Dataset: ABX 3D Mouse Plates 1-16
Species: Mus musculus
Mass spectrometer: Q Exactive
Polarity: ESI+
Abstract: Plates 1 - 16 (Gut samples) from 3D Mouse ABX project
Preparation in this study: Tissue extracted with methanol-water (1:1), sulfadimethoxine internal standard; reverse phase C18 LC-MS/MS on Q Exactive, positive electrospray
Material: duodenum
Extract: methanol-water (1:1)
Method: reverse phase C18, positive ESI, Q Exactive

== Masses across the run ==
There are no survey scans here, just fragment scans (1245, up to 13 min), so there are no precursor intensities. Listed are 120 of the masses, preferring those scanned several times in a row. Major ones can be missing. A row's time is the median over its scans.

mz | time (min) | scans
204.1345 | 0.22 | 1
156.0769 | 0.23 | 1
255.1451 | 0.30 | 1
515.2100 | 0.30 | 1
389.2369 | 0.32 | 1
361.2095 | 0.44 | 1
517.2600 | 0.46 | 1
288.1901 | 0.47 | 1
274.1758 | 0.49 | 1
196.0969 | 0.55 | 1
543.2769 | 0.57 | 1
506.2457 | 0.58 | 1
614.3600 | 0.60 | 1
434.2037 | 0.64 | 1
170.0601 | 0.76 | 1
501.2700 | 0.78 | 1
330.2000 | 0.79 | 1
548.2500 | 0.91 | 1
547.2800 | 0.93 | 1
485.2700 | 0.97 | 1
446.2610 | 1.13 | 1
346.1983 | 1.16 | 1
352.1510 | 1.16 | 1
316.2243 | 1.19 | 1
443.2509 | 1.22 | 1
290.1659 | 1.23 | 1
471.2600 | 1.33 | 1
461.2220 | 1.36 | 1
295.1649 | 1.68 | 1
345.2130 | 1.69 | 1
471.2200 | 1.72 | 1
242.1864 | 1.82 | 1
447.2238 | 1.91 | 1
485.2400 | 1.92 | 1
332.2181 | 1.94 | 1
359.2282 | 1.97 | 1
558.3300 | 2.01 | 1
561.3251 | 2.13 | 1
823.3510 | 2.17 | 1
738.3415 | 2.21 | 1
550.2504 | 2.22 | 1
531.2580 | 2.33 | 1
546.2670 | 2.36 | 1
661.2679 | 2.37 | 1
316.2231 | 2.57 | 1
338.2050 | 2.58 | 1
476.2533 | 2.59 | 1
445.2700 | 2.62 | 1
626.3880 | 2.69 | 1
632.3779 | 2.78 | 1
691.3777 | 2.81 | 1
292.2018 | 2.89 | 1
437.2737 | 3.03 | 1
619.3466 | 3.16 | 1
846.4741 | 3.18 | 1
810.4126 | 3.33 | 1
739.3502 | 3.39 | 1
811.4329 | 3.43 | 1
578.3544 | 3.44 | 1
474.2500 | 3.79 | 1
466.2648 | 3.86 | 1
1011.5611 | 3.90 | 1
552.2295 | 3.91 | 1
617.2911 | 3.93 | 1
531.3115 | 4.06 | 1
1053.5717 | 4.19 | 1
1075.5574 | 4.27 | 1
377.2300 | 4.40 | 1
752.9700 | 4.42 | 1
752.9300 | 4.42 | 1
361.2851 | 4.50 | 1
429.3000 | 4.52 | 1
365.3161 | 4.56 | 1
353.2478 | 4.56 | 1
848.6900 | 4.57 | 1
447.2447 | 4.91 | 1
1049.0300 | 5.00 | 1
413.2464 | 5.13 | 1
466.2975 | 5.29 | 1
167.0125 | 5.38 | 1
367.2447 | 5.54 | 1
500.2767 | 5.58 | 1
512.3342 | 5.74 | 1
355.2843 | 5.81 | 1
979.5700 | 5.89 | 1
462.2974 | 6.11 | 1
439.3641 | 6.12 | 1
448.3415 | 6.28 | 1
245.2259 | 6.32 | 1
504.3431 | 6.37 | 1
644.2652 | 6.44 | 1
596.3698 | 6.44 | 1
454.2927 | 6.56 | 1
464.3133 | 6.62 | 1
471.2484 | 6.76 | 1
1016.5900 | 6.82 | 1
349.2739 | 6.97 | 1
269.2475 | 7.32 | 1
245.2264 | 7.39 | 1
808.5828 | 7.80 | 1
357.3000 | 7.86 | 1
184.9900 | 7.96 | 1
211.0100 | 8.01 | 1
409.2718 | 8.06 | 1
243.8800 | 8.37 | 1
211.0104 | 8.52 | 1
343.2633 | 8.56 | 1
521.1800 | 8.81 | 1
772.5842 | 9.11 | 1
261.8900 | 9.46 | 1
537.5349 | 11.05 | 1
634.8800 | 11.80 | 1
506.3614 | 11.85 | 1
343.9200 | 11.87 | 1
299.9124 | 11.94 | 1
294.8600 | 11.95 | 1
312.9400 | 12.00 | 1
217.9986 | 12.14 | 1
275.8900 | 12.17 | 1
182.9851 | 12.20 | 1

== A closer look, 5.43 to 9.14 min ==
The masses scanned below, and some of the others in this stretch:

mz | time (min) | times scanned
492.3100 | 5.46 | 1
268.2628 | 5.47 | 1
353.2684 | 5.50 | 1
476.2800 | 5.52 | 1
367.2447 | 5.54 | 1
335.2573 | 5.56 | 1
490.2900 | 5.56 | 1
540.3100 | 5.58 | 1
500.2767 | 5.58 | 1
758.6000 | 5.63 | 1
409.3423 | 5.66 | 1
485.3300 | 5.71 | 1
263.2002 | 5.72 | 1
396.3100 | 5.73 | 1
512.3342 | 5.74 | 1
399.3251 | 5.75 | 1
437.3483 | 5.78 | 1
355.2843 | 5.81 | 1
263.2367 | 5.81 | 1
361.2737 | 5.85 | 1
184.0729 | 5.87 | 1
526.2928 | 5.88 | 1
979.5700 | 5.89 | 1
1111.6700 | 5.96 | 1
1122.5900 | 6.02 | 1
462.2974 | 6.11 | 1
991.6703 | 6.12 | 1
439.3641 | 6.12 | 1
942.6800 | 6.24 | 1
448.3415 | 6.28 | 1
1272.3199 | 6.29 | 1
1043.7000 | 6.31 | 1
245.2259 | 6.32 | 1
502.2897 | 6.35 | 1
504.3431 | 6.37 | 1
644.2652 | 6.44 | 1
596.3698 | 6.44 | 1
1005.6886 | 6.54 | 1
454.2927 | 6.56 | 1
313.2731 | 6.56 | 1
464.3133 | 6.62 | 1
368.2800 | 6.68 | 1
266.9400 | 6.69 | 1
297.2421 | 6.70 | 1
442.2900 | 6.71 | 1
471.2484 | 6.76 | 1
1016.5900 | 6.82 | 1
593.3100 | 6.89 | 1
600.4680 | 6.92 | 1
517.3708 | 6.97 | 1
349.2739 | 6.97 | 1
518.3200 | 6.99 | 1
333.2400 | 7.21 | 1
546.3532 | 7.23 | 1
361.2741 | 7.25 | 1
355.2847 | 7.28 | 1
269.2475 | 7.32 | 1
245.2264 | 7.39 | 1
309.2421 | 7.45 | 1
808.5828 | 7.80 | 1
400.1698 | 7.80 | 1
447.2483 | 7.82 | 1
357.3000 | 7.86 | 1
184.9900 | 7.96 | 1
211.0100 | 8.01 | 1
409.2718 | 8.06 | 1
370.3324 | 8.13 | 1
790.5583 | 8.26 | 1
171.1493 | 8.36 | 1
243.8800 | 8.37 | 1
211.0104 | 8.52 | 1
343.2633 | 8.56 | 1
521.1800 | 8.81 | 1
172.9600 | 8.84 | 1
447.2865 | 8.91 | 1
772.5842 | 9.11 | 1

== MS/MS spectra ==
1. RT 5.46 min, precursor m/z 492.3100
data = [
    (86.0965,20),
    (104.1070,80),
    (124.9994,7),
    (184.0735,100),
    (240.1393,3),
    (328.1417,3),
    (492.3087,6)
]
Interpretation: LPC 16:2, C24H46NO7P, [M+H]+; lysophosphatidylcholine by its class-specific fragments.
Fragment ions: 86.0965: C5H12N+; 104.1070: C5H14NO+; 124.9994: C2H6O4P+; 184.0735: C5H15NO4P+; 492.3087: C24H47NO7P+ (precursor)

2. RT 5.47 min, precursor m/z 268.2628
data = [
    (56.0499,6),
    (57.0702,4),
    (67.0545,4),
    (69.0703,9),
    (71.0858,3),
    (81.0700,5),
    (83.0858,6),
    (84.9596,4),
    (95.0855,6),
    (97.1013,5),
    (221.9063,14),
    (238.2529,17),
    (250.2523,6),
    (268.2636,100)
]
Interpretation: Ion formula C17H34NO+; adduct and structure open. Confidence 1.00.
Fragment ions: 56.0499: C3H6N+; 57.0702: C4H9+; 67.0545: C5H7+; 69.0703: C5H9+ (C12H25NO lost); 71.0858: C5H11+ (C12H23NO lost); 81.0700: C6H9+ (C11H25NO lost); 83.0858: C6H11+ (C11H23NO lost); 95.0855: C7H11+ (C10H23NO lost); 97.1013: C7H13+ (C10H21NO lost); 238.2529: C16H32N+ (CH2O lost); 250.2523: C17H32N+ (H2O lost); 268.2636: C17H34NO+ (precursor)

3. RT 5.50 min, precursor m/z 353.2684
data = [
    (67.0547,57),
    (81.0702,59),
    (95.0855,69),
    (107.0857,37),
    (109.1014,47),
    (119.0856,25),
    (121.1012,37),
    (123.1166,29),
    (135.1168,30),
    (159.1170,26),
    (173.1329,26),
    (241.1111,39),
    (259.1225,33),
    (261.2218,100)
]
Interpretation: Tentatively the lipid MG 18:3 (C21H36O4, [M+H]+). Confidence 0.56.
Fragment ions: 67.0547: C5H7+; 81.0702: C6H9+; 95.0855: C7H11+; 107.0857: C8H11+; 109.1014: C8H13+; 119.0856: C9H11+; 121.1012: C9H13+; 123.1166: C9H15+; 135.1168: C10H15+; 159.1170: C12H15+; 173.1329: C13H17+; 261.2218: C18H29O+ (C3H8O3 lost)

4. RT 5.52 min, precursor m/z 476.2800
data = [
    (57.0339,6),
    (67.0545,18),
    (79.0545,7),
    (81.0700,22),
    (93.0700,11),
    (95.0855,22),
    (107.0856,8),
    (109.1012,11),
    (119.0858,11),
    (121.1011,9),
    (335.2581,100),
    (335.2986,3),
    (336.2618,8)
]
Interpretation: Ion formula C23H43NO7P+; adduct and structure open. Confidence 1.00. Likely class: Glycerophospholipids.
Fragment ions: 57.0339: C3H5O+; 67.0545: C5H7+; 79.0545: C6H7+; 81.0700: C6H9+; 93.0700: C7H9+; 95.0855: C7H11+; 107.0856: C8H11+; 109.1012: C8H13+; 119.0858: C9H11+; 121.1011: C9H13+; 335.2581: C21H35O3+ (C2H8NO4P lost)

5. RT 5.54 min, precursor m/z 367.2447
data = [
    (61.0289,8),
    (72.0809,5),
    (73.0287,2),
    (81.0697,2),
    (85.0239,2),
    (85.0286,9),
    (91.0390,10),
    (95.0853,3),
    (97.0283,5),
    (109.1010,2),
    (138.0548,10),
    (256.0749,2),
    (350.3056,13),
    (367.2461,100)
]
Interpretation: Ion formula probably C19H36NaO5+. Another ion of the same compound would help confirm this. Confidence 0.58.
Fragment ions: 61.0289: C2H5O2+; 73.0287: C3H5O2+; 81.0697: C6H9+; 85.0286: C4H5O2+; 91.0390: C3H7O3+; 95.0853: C7H11+; 97.0283: C5H5O2+; 109.1010: C8H13+; 367.2461: C19H36NaO5+ (precursor)

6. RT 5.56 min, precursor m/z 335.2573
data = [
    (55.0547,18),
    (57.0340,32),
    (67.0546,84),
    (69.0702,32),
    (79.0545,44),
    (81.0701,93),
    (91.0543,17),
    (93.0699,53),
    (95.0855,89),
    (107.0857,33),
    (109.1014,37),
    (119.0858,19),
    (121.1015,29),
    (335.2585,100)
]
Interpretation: Comes out with scan 3, and together they fit one molecule, C21H36O4, as [M+H]+ there and [M+H-H2O]+ here. That would make the ion C21H35O3+.
Fragment ions: 55.0547: C4H7+; 57.0340: C3H5O+; 67.0546: C5H7+; 69.0702: C5H9+; 79.0545: C6H7+; 81.0701: C6H9+; 91.0543: C7H7+; 93.0699: C7H9+; 95.0855: C7H11+; 107.0857: C8H11+; 109.1014: C8H13+; 119.0858: C9H11+; 121.1015: C9H13+; 335.2585: C21H35O3+ (precursor)

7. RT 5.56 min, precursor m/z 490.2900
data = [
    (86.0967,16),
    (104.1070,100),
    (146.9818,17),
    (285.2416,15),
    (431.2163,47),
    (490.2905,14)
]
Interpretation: LPC 14:0, C22H46NO7P, [M+Na]+ (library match). Belongs to lysophosphatidylcholine.
Fragment ions: 86.0967: C5H12N+; 104.1070: C5H14NO+; 146.9818: C2H5NaO4P+; 285.2416: C17H33O3+; 431.2163: C19H37NaO7P+ (C3H9N lost); 490.2905: C22H46NNaO7P+ (precursor)

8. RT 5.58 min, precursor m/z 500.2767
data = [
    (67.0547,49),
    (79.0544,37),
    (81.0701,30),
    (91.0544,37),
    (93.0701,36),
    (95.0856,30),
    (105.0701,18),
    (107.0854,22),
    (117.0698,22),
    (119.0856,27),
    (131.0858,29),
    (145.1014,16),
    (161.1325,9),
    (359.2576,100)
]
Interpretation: Fragments are those of a lysophosphatidylethanolamine. Mass fits LPE 20:5, C25H42NO7P, as [M+H]+.
Fragment ions: 67.0547: C5H7+; 79.0544: C6H7+; 81.0701: C6H9+; 91.0544: C7H7+; 93.0701: C7H9+; 95.0856: C7H11+; 105.0701: C8H9+; 107.0854: C8H11+; 117.0698: C9H9+; 119.0856: C9H11+; 131.0858: C10H11+; 145.1014: C11H13+; 161.1325: C12H17+; 359.2576: C23H35O3+ (C2H8NO4P lost)

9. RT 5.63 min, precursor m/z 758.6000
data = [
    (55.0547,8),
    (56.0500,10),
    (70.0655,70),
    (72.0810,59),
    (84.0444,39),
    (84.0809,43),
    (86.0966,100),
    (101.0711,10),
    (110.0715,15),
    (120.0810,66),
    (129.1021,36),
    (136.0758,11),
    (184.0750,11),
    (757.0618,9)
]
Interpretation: Low-mass fragments fit 136.0758 C8H10NO+, 120.0810 C8H10N+, 110.0715 C5H8N3+, 101.0711 C4H9N2O+, 86.0966 C5H12N+, 84.0809 C5H10N+, 84.0444 C4H6NO+, 72.0810 C4H10N+, 70.0655 C4H8N+, 56.0500 C3H6N+, 55.0547 C4H7+. Possible markers: 120.0810 (phenylalanine immonium), 84.0809 (lysine or pipecolate immonium), 84.0444 (glutamate or glutamine fragment). No formula scored well. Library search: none.

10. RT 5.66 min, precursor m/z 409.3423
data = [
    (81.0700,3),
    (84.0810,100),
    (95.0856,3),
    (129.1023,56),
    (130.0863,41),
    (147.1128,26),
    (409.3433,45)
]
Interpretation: Likely formula C24H44N2O3 ([M+H]+, ion C24H45N2O3+). Confidence 0.96. Likely class: Carboxylic acids and derivatives.
Fragment ions: 84.0810: C5H10N+; 130.0863: C6H12NO2+; 147.1128: C6H15N2O2+; 409.3433: C24H45N2O3+ (precursor)

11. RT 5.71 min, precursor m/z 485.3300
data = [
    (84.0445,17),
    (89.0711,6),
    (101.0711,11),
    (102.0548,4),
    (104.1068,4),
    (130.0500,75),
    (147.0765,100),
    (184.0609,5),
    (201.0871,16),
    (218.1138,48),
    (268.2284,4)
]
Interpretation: Likely formula C24H44N4O6 ([M+H]+, ion C24H45N4O6+). Confidence 0.96. Likely class: Carboxylic acids and derivatives.
Fragment ions: 84.0445: C4H6NO+; 89.0711: C3H9N2O+; 101.0711: C4H9N2O+; 130.0500: C5H8NO3+; 147.0765: C5H11N2O3+; 184.0609: C8H10NO4+; 201.0871: C8H13N2O4+; 218.1138: C8H16N3O4+
Candidates for C24H44N4O6 [M+H]+, with the chance of each: CCCCCCCCCCCCCC(=O)NCC(=O)NC(C)C(=O)NC(CCC(N)=O)C(=O)O, p=0.49; something else, p=0.51

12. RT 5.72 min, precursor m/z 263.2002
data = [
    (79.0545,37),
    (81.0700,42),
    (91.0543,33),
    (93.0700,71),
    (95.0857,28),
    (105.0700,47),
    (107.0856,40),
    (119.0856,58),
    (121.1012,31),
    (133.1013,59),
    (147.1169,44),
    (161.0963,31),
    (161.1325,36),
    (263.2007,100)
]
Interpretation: Ion formula C17H27O2+; adduct and structure open. Confidence 1.00.
Fragment ions: 79.0545: C6H7+ (C11H20O2 lost); 81.0700: C6H9+ (C11H18O2 lost); 91.0543: C7H7+ (C10H20O2 lost); 93.0700: C7H9+ (C10H18O2 lost); 95.0857: C7H11+ (C10H16O2 lost); 105.0700: C8H9+ (C9H18O2 lost); 107.0856: C8H11+ (C9H16O2 lost); 119.0856: C9H11+ (C8H16O2 lost); 121.1012: C9H13+ (C8H14O2 lost); 133.1013: C10H13+ (C7H14O2 lost); 147.1169: C11H15+ (C6H12O2 lost); 161.0963: C11H13O+ (C6H14O lost); 161.1325: C12H17+ (C5H10O2 lost); 263.2007: C17H27O2+ (precursor)

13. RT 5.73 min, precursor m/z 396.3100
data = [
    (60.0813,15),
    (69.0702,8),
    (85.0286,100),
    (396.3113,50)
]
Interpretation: Ion formula C23H42NO4+; adduct and structure open. Confidence 1.00. Likely class: Fatty Acyls.
Fragment ions: 60.0813: C3H10N+; 69.0702: C5H9+; 85.0286: C4H5O2+; 396.3113: C23H42NO4+ (precursor)

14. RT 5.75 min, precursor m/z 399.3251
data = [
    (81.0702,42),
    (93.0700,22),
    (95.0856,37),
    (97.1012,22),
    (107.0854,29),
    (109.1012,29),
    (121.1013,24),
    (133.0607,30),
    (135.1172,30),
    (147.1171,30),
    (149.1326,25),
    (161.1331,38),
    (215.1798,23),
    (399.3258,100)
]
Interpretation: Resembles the [M+H-2H2O]+ spectrum of ChenoDeoxyCholic acid (CC(CCC(=O)O)C1CCC2C3C(O)CC4CC(O)CCC4(C)C3CCC12C, m/z 357.2788); the precursor differs by +C3H6. That gives C27H43O2+. The formula is firmer than the structure.
Fragment ions: 81.0702: C6H9+; 93.0700: C7H9+; 95.0856: C7H11+; 97.1012: C7H13+; 107.0854: C8H11+; 109.1012: C8H13+; 121.1013: C9H13+; 135.1172: C10H15+; 147.1171: C11H15+; 149.1326: C11H17+; 161.1331: C12H17+; 215.1798: C16H23+ (C11H20O2 lost); 399.3258: C27H43O2+ (precursor)

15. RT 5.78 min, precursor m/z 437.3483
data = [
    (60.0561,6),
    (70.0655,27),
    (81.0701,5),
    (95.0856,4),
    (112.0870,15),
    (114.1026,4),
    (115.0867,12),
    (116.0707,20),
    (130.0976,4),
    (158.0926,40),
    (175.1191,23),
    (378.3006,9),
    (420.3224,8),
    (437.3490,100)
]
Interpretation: Likely formula C24H44N4O3 ([M+H]+, ion C24H45N4O3+). Confidence 0.99. Likely class: Carboxylic acids and derivatives.
Fragment ions: 70.0655: C4H8N+; 81.0701: C6H9+; 95.0856: C7H11+; 112.0870: C5H10N3+; 114.1026: C5H12N3+; 115.0867: C5H11N2O+; 116.0707: C5H10NO2+; 130.0976: C5H12N3O+; 158.0926: C6H12N3O2+; 175.1191: C6H15N4O2+; 378.3006: C23H40NO3+ (CH5N3 lost); 420.3224: C24H42N3O3+ (NH3 lost); 437.3490: C24H45N4O3+ (precursor)

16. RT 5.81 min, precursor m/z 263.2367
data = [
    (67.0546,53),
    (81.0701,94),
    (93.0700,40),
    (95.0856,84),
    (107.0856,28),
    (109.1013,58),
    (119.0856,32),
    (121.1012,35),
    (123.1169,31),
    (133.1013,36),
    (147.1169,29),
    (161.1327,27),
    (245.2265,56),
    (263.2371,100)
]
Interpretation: Ion formula C18H31O+; adduct and structure open. Confidence 1.00.
Fragment ions: 67.0546: C5H7+ (C13H24O lost); 81.0701: C6H9+ (C12H22O lost); 93.0700: C7H9+ (C11H22O lost); 95.0856: C7H11+ (C11H20O lost); 107.0856: C8H11+ (C10H20O lost); 109.1013: C8H13+ (C10H18O lost); 119.0856: C9H11+ (C9H20O lost); 121.1012: C9H13+ (C9H18O lost); 123.1169: C9H15+ (C9H16O lost); 133.1013: C10H13+ (C8H18O lost); 147.1169: C11H15+ (C7H16O lost); 161.1327: C12H17+ (C6H14O lost); 245.2265: C18H29+ (H2O lost); 263.2371: C18H31O+ (precursor)

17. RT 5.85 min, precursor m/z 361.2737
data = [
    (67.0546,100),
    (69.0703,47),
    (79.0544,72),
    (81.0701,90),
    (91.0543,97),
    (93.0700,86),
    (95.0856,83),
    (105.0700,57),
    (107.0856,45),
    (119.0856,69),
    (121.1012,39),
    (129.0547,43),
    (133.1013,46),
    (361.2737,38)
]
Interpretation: Ion formula C23H37O3+; adduct and structure open. Confidence 1.00.
Fragment ions: 67.0546: C5H7+; 69.0703: C5H9+; 79.0544: C6H7+; 81.0701: C6H9+; 91.0543: C7H7+; 93.0700: C7H9+; 95.0856: C7H11+; 105.0700: C8H9+; 107.0856: C8H11+; 119.0856: C9H11+; 121.1012: C9H13+; 129.0547: C6H9O3+; 133.1013: C10H13+; 361.2737: C23H37O3+ (precursor)

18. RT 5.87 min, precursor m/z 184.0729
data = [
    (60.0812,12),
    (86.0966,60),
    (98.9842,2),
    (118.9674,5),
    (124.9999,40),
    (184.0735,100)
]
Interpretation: Ion formula C5H15NO4P+; adduct and structure open. Confidence 1.00.
Fragment ions: 60.0812: C3H10N+ (C2H5O4P lost); 86.0966: C5H12N+ (H3PO4 lost); 124.9999: C2H6O4P+ (C3H9N lost); 184.0735: C5H15NO4P+ (precursor)

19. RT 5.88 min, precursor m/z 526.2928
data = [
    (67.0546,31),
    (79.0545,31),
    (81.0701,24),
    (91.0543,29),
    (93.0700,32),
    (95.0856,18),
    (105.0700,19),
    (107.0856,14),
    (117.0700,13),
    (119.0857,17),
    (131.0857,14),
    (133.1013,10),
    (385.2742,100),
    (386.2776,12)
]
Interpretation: lysophosphatidylethanolamine; LPE 22:6; C27H44NO7P; [M+H]+.
Fragment ions: 67.0546: C5H7+; 79.0545: C6H7+; 81.0701: C6H9+; 91.0543: C7H7+; 93.0700: C7H9+; 95.0856: C7H11+; 105.0700: C8H9+; 107.0856: C8H11+; 117.0700: C9H9+; 119.0857: C9H11+; 131.0857: C10H11+; 133.1013: C10H13+; 385.2742: C25H37O3+ (C2H8NO4P lost)

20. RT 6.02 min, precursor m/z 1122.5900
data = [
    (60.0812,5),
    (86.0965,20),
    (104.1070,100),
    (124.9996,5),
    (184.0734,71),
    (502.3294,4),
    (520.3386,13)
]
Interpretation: Low-mass fragments fit 104.1070 C5H14NO+, 86.0965 C5H12N+. Possible markers: 104.1070 (choline). No formula scored well. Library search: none.

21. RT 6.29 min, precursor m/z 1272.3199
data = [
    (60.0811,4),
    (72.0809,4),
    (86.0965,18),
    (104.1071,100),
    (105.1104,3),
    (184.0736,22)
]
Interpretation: Low-mass fragments fit 104.1071 C5H14NO+, 86.0965 C5H12N+. Possible markers: 104.1071 (choline). No formula scored well. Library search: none.

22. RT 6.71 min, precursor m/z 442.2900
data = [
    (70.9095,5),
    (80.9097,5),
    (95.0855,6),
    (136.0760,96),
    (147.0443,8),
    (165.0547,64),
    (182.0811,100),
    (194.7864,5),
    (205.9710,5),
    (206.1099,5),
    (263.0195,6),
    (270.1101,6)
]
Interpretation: Low-mass fragments fit 136.0760 C8H10NO+, 95.0855 C7H11+. Possible markers: 136.0760 (tyrosine immonium). No formula scored well. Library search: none.

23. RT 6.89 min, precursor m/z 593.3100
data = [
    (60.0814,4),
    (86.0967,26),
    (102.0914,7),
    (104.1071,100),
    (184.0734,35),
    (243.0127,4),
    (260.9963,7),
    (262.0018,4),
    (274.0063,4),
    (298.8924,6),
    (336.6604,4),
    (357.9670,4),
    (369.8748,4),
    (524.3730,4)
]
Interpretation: Low-mass fragments fit 104.1071 C5H14NO+, 102.0914 C5H12NO+, 86.0967 C5H12N+. Possible markers: 104.1071 (choline). Ranked ion formulas (unconfirmed): C27H49N2O10S+, score 0.18. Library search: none.

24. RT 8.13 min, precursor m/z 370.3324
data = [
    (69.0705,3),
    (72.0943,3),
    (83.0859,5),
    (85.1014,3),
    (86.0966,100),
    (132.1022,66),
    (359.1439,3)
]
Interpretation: Likely formula C22H43NO3 ([M+H]+, ion C22H44NO3+). Confidence 0.99. Likely class: Carboxylic acids and derivatives.
Fragment ions: 83.0859: C6H11+; 86.0966: C5H12N+; 132.1022: C6H14NO2+

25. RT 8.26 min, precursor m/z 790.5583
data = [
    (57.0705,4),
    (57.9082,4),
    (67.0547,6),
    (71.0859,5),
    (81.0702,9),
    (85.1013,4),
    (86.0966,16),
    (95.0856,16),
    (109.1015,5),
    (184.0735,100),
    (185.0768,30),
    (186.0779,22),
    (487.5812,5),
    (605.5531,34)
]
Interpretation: Level 3: PS 36:1 | C42H80NO10P | [M+H]+.
Fragment ions: 67.0547: C5H7+; 71.0859: C5H11+; 81.0702: C6H9+; 95.0856: C7H11+; 109.1015: C8H13+; 605.5531: C39H73O4+ (C3H8NO6P lost)

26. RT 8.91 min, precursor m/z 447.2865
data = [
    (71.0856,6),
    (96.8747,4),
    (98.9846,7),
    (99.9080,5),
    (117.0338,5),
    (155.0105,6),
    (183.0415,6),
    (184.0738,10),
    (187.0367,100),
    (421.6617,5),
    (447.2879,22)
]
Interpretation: Ion formula C28H40NaO3+; adduct and structure open. Confidence 0.90. Likely class: Prenol lipids. Another ion of the same compound would help confirm this.
Fragment ions: 71.0856: C5H11+; 117.0338: C8H5O+; 183.0415: C10H8NaO2+; 187.0367: C9H8NaO3+; 447.2879: C28H40NaO3+ (precursor)

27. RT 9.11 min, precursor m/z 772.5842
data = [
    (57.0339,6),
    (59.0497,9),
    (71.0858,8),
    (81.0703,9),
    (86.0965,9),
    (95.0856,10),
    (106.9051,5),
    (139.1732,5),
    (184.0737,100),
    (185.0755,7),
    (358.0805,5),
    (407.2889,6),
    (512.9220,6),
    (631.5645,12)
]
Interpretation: Ion formula C43H83NO8P+; adduct and structure open. Confidence 1.00. Likely class: Glycerophospholipids.
Fragment ions: 57.0339: C3H5O+; 59.0497: C3H7O+; 71.0858: C5H11+; 81.0703: C6H9+; 86.0965: C5H12N+; 95.0856: C7H11+; 184.0737: C5H15NO4P+; 631.5645: C41H75O4+ (C2H8NO4P lost)

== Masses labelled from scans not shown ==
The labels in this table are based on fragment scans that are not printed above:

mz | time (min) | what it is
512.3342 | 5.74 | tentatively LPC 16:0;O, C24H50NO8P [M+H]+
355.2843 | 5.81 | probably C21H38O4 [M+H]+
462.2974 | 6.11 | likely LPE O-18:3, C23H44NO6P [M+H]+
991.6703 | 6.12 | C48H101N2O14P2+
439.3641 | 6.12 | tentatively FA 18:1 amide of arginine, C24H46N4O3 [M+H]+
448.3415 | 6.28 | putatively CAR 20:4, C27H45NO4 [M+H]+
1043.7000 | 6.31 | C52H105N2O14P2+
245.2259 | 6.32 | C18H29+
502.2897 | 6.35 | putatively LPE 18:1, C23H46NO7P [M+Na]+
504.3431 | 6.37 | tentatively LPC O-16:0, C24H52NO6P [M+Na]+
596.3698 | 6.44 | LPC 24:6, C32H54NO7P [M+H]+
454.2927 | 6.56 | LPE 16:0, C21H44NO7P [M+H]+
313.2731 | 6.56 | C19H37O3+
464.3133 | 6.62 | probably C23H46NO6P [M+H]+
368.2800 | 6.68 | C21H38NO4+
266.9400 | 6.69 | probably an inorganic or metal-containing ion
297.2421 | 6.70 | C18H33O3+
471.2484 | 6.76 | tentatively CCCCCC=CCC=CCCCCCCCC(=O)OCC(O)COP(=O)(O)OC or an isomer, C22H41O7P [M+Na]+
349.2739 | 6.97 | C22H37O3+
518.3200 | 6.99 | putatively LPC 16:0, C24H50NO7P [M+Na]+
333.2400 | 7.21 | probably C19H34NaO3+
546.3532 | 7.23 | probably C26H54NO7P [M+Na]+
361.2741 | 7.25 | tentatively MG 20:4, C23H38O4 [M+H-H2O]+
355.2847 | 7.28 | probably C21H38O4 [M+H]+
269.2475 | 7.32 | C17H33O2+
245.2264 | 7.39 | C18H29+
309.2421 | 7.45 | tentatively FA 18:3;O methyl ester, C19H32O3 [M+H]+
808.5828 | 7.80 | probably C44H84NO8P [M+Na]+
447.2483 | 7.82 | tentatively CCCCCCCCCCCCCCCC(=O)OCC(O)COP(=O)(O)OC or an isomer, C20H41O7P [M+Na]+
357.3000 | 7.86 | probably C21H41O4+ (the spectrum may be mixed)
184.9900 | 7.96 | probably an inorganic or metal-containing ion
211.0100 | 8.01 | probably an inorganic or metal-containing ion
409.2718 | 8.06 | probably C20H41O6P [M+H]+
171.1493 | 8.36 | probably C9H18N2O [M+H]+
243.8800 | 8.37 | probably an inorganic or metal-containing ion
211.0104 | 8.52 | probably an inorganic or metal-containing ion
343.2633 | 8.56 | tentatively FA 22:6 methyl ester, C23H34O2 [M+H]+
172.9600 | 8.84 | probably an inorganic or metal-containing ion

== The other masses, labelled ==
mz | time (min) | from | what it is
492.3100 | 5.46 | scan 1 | LPC 16:2, C24H46NO7P [M+H]+
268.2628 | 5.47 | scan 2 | C17H34NO+
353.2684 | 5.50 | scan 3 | tentatively MG 18:3, C21H36O4 [M+H]+
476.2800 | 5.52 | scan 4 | C23H43NO7P+
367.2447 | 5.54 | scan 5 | tentatively C19H36NaO5+
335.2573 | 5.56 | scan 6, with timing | probably [M+H-H2O]+ of the molecule that gives 353.2684 (tentatively MG 18:3)
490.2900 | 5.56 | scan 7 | putatively LPC 14:0, C22H46NO7P [M+Na]+
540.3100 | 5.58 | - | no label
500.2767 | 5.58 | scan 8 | LPE 20:5, C25H42NO7P [M+H]+
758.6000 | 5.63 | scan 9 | no label
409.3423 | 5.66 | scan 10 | probably C24H44N2O3 [M+H]+
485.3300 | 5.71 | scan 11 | probably C24H44N4O6 [M+H]+
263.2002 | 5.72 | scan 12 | C17H27O2+
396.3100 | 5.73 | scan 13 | C23H42NO4+
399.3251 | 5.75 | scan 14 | C27H43O2+
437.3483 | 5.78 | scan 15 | probably C24H44N4O3 [M+H]+
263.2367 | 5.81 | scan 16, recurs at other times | C18H31O+ (perhaps background, or a peak's tail)
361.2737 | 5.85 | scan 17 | C23H37O3+
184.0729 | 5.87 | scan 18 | C5H15NO4P+
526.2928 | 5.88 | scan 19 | LPE 22:6, C27H44NO7P [M+H]+
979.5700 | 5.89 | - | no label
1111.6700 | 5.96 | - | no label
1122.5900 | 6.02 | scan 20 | no label
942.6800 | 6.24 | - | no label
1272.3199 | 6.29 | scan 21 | no label
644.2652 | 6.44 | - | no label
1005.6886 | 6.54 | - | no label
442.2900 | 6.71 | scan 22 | no label
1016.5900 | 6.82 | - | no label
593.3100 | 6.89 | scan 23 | no label
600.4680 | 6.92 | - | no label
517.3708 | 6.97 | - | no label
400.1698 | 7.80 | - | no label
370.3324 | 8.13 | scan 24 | probably C22H43NO3 [M+H]+
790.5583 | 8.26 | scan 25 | PS 36:1, C42H80NO10P [M+H]+
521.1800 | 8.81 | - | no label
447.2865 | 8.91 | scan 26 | probably C28H40NaO3+
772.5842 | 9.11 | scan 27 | C43H83NO8P+

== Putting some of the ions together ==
- At 5.50 min, 2 masses probably come from one molecule, tentatively MG 18:3 (C21H36O4): 353.2684 [M+H]+ and 335.2573 [M+H-H2O]+.